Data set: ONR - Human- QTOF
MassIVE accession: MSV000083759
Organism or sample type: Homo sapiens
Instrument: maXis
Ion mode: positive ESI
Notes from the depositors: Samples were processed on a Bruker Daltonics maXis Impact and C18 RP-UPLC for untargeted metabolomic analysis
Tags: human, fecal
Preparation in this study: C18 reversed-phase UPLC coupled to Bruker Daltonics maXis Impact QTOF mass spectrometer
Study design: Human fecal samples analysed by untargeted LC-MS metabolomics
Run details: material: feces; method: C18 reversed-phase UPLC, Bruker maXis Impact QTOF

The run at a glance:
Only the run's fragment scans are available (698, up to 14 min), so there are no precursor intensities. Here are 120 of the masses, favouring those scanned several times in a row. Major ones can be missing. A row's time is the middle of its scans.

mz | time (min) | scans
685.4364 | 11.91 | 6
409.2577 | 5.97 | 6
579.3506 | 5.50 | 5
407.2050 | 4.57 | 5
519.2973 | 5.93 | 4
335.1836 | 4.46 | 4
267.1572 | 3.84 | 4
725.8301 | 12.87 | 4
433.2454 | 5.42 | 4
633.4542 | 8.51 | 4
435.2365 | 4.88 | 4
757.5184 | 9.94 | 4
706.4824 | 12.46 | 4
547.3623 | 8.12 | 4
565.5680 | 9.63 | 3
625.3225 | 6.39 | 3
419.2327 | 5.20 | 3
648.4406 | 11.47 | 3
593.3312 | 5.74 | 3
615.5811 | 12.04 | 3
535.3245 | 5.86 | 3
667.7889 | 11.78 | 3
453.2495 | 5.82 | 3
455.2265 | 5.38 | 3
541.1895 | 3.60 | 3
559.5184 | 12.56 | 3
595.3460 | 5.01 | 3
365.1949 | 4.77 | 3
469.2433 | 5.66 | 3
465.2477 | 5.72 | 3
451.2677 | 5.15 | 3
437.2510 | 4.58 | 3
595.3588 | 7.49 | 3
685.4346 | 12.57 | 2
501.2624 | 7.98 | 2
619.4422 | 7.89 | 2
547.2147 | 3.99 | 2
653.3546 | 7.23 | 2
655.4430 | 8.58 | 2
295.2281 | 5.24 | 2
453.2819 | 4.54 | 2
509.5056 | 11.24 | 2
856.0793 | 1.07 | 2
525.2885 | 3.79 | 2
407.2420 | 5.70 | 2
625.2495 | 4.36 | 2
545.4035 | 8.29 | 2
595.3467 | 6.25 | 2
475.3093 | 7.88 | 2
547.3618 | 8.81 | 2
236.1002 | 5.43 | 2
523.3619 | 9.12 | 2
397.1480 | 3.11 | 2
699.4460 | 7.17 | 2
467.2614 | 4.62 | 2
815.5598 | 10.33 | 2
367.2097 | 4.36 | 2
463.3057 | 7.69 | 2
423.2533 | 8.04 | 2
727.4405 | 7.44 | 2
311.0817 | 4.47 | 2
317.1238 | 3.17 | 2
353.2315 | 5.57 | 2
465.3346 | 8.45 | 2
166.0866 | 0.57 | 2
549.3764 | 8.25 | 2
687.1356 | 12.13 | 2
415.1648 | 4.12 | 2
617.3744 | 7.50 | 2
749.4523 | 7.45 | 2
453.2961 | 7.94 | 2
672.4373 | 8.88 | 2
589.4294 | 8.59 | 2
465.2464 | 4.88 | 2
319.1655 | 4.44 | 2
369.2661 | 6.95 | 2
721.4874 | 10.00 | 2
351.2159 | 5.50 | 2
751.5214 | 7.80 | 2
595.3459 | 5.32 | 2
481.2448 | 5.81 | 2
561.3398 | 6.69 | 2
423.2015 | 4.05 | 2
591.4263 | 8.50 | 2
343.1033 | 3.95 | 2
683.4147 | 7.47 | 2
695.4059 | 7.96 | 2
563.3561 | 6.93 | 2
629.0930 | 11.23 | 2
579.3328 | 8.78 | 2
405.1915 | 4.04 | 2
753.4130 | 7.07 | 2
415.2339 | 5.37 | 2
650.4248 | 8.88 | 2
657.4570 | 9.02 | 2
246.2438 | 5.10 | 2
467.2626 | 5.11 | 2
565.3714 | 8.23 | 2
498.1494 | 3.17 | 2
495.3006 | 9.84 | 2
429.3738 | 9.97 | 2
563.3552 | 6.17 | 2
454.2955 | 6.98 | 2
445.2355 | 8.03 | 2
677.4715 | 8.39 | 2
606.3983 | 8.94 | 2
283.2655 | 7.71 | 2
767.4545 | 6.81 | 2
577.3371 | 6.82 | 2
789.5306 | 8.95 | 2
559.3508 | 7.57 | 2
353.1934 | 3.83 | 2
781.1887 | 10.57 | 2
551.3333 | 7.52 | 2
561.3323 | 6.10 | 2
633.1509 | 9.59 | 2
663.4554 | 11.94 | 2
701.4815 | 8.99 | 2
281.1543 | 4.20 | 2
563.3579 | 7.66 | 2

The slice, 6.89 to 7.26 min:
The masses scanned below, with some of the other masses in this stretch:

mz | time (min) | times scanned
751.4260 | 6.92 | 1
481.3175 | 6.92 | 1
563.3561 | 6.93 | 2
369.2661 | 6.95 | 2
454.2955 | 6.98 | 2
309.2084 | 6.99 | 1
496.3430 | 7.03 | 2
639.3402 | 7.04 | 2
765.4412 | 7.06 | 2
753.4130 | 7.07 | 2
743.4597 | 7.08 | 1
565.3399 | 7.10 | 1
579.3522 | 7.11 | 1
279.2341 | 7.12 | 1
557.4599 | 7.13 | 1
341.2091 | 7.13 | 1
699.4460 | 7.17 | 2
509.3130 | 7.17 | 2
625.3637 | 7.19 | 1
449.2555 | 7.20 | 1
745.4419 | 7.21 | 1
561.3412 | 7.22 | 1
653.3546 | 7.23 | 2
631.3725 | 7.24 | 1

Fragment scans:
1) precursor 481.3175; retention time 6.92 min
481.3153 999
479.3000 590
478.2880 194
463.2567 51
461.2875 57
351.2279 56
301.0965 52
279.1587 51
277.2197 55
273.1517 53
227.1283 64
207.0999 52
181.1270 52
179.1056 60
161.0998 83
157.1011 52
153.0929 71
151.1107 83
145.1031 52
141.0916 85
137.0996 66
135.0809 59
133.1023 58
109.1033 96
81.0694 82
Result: Fragments with one fitting formula: 157.1011 C12H13+, 133.1023 C10H13+, 81.0694 C6H9+.

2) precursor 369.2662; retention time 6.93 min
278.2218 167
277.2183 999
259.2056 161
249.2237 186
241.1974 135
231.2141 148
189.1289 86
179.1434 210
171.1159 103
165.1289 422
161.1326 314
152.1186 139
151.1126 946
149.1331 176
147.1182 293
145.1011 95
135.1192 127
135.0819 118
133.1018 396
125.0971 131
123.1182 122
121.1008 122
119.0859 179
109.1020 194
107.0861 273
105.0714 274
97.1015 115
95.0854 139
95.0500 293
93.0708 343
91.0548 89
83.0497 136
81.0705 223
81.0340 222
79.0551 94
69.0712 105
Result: Likely the lipid MG 18:3;O (C21H36O5, [M+H]+). Estimated probability 0.72.
Annotated peaks:
  277.2183 C18H29O2+ (loss of C3H8O3)
  259.2056 C18H27O+
  249.2237 C17H29O+
  241.1974 C18H25+
  189.1289 C13H17O+
  179.1434 C12H19O+
  165.1289 C11H17O+
  161.1326 C12H17+
  151.1126 C10H15O+
  149.1331 C11H17+
  147.1182 C11H15+
  145.1011 C11H13+
  135.0819 C9H11O+
  133.1018 C10H13+
  125.0971 C8H13O+
  123.1182 C9H15+
  121.1008 C9H13+
  119.0859 C9H11+
  109.1020 C8H13+
  107.0861 C8H11+
  97.1015 C7H13+
  95.0854 C7H11+
  95.0500 C6H7O+
  93.0708 C7H9+
  91.0548 C7H7+
  83.0497 C5H7O+
  81.0705 C6H9+
  81.0340 C5H5O+
  79.0551 C6H7+

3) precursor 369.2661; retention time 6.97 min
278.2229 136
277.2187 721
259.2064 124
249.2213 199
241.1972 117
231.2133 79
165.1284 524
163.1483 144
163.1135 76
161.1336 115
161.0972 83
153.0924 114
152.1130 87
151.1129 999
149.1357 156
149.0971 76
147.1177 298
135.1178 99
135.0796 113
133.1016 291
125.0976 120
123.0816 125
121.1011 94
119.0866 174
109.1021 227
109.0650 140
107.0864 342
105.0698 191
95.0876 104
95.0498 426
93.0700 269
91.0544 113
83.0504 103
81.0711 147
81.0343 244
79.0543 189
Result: Likely the lipid MG 18:3;O (C21H36O5, [M+H]+). Estimated probability 0.72.
Annotated peaks:
  277.2187 C18H29O2+ (loss of C3H8O3)
  259.2064 C18H27O+
  249.2213 C17H29O+
  241.1972 C18H25+
  165.1284 C11H17O+
  163.1483 C12H19+
  163.1135 C11H15O+
  161.1336 C12H17+
  161.0972 C11H13O+
  153.0924 C9H13O2+
  151.1129 C10H15O+
  149.0971 C10H13O+
  147.1177 C11H15+
  135.1178 C10H15+
  133.1016 C10H13+
  125.0976 C8H13O+
  123.0816 C8H11O+
  121.1011 C9H13+
  119.0866 C9H11+
  109.1021 C8H13+
  109.0650 C7H9O+
  107.0864 C8H11+
  105.0698 C8H9+
  95.0498 C6H7O+
  93.0700 C7H9+
  91.0544 C7H7+
  83.0504 C5H7O+
  81.0711 C6H9+
  81.0343 C5H5O+
  79.0543 C6H7+

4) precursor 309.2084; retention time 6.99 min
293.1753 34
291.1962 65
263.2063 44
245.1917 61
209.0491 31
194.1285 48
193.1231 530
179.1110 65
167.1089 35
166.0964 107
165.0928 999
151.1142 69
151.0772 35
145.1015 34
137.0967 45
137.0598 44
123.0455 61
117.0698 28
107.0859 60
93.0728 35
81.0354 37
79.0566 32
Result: Best ion formula, uncertain: C18H29O4+. A better scan would help confirm this. Much of the strong signal is not assigned to this ion.

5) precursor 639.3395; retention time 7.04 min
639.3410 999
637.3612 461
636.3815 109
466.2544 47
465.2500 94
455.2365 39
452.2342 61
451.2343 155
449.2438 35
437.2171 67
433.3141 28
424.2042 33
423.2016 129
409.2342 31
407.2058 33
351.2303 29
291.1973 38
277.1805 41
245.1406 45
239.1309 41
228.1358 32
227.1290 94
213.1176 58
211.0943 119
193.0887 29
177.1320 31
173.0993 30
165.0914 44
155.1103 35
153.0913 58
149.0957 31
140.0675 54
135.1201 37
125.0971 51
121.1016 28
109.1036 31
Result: Fragments with one fitting formula: 125.0971 C8H13O+, 121.1016 C9H13+.

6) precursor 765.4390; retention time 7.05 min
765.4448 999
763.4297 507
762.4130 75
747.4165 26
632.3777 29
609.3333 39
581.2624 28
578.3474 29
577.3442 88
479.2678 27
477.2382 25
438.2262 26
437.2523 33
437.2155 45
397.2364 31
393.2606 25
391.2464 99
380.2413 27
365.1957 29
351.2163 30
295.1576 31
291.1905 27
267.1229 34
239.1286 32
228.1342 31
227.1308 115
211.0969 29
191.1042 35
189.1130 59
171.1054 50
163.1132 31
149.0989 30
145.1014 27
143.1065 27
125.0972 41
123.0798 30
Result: Fragments with one fitting formula: 163.1132 C11H15O+, 145.1014 C11H13+, 125.0972 C8H13O+.

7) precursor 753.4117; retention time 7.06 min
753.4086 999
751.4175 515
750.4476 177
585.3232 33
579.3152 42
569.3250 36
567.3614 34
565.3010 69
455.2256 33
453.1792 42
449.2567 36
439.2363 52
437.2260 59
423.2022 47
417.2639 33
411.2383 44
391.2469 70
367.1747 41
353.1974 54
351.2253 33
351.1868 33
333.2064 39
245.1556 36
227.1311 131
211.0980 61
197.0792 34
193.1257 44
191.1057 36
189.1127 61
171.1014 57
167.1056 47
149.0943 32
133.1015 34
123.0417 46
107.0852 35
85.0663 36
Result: Fragments with one fitting formula: 133.1015 C10H13+, 107.0852 C8H11+.

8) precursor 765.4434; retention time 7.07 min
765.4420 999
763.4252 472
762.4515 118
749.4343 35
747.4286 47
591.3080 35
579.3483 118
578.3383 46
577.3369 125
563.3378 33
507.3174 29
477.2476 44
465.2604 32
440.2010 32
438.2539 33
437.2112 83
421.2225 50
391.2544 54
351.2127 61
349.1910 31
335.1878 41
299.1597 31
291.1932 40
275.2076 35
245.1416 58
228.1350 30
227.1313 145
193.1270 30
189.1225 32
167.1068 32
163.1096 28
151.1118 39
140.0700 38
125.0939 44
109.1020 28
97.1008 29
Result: Fragments with one fitting formula: 109.1020 C8H13+, 97.1008 C7H13+.

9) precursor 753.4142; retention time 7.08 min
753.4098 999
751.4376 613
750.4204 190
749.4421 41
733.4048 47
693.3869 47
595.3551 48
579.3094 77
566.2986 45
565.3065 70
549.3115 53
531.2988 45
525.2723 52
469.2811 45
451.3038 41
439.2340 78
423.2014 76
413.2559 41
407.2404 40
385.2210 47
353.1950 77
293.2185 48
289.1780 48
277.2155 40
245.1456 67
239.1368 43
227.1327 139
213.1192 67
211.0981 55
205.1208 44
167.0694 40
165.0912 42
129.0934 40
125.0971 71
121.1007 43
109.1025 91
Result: Fragments with one fitting formula: 125.0971 C8H13O+, 109.1025 C8H13+.

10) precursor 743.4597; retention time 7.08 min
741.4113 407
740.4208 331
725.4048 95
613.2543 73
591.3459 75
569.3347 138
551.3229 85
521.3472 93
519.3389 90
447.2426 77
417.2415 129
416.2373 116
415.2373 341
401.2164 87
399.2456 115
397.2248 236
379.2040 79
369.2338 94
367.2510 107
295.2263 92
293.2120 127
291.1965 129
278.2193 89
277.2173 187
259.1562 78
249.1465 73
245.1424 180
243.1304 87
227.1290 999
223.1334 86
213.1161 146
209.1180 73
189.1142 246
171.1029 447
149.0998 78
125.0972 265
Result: Best ion formula, uncertain: C39H67O13+. Estimated probability 0.54.
Annotated peaks:
  569.3347 C30H49O10+
  551.3229 C30H47O9+
  521.3472 C30H49O7+
  447.2426 C18H39O12+
  401.2164 C20H33O8+
  397.2248 C21H33O7+
  367.2510 C21H35O5+
  295.2263 C18H31O3+
  293.2120 C18H29O3+
  291.1965 C18H27O3+
  277.2173 C18H29O2+
  259.1562 C13H23O5+
  227.1290 C12H19O4+
  223.1334 C13H19O3+
  209.1180 C12H17O3+
  189.1142 C9H17O4+
  171.1029 C9H15O3+
  125.0972 C8H13O+

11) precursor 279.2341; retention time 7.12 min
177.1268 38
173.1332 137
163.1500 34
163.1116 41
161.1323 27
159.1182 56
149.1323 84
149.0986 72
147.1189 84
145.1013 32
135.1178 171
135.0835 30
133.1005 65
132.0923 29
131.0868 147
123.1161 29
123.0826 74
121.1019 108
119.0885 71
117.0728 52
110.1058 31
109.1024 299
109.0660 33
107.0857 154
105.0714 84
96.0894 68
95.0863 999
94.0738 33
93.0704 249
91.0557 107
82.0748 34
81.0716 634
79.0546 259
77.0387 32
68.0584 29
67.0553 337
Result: Likely the lipid FA 18:3 (C18H30O2, [M+H]+). Estimated probability 0.80.
Annotated peaks:
  163.1116 C11H15O+
  149.1323 C11H17+
  135.1178 C10H15+
  131.0868 C10H11+
  121.1019 C9H13+
  109.1024 C8H13+
  107.0857 C8H11+
  95.0863 C7H11+
  93.0704 C7H9+
  79.0546 C6H7+
  67.0553 C5H7+

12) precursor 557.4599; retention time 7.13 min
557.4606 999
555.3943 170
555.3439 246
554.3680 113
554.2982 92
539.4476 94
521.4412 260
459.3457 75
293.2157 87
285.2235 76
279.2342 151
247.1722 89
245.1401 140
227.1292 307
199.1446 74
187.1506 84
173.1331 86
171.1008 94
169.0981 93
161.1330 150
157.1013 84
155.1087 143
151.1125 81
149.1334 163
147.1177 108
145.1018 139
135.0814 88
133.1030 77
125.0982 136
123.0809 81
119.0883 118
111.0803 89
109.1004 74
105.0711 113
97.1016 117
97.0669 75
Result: Appears at about the same time as scan 11, and together they fit one molecule, C18H30O2, as [M+H]+ there and [2M+H]+ here. The ion is then C36H61O4+.

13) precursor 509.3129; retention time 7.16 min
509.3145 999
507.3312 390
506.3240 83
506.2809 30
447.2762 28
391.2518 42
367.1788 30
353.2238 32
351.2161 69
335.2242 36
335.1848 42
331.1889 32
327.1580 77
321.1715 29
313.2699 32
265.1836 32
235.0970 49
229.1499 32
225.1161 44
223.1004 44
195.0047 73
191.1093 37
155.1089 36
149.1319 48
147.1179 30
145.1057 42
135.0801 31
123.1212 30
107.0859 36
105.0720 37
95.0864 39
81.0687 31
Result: Fragments with one fitting formula: 147.1179 C11H15+, 107.0859 C8H11+, 95.0864 C7H11+.

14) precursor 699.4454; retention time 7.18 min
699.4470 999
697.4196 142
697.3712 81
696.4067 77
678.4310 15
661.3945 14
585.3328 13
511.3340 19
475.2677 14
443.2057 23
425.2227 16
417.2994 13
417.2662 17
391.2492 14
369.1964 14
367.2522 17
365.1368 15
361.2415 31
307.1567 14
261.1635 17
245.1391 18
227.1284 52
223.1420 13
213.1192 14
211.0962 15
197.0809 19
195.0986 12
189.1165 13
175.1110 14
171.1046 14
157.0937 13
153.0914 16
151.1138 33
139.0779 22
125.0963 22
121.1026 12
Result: Fragments with one fitting formula: 121.1026 C9H13+.

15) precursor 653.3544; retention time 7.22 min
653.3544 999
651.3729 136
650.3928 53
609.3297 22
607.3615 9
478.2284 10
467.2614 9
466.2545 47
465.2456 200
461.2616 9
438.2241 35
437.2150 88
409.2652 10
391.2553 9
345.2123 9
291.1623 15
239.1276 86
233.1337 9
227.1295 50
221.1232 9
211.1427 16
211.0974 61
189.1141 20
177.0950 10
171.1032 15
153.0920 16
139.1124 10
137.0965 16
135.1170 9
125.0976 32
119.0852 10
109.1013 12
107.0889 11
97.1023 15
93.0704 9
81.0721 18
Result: Best ion formula, uncertain: C32H54NaO12+. Estimated probability 0.57.
Annotated peaks:
  653.3544 C32H54NaO12+ precursor
  467.2614 C23H40NaO8+
  466.2545 C23H39NaO8+•
  465.2456 C23H38NaO8+
  461.2616 C19H41O12+
  437.2150 C21H34NaO8+
  233.1337 C18H17+
  227.1295 C12H19O4+
  211.0974 C11H15O4+
  189.1141 C9H17O4+
  171.1032 C9H15O3+
  153.0920 C9H13O2+
  139.1124 C9H15O+
  137.0965 C9H13O+
  135.1170 C10H15+
  125.0976 C8H13O+
  119.0852 C9H11+
  109.1013 C8H13+
  97.1023 C7H13+
  93.0704 C7H9+

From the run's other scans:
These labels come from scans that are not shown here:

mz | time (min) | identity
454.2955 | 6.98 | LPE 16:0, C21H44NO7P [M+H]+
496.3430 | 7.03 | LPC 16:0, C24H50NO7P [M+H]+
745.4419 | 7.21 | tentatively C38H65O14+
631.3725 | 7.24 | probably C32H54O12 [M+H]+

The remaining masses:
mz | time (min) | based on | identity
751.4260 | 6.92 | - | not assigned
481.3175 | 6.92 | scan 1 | not assigned
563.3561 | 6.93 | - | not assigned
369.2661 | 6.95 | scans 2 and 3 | likely MG 18:3;O, C21H36O5 [M+H]+
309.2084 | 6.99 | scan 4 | tentatively C18H29O4+ (the spectrum may be mixed)
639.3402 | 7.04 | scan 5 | not assigned
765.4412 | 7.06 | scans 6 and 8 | not assigned
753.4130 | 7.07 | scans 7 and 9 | not assigned
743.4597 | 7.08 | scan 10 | tentatively C39H67O13+
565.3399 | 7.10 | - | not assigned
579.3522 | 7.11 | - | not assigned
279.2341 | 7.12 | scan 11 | likely FA 18:3, C18H30O2 [M+H]+
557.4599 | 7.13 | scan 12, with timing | probably [2M+H]+ of the molecule that gives 279.2341 (likely FA 18:3)
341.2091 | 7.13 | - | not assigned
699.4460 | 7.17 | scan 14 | not assigned
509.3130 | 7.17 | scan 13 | not assigned
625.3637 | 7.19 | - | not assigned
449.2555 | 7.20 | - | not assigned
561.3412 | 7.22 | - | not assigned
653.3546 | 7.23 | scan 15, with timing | probably [M+Na]+ of the molecule that gives 631.3725 (C32H54O12)

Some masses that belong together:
- At 7.12 min, 2 masses probably come from one molecule, likely FA 18:3 (C18H30O2): 279.2341 [M+H]+ and 557.4599 [2M+H]+.
- At 7.24 min, 2 masses probably come from one molecule, C32H54O12: 631.3725 [M+H]+ and 653.3546 [M+Na]+.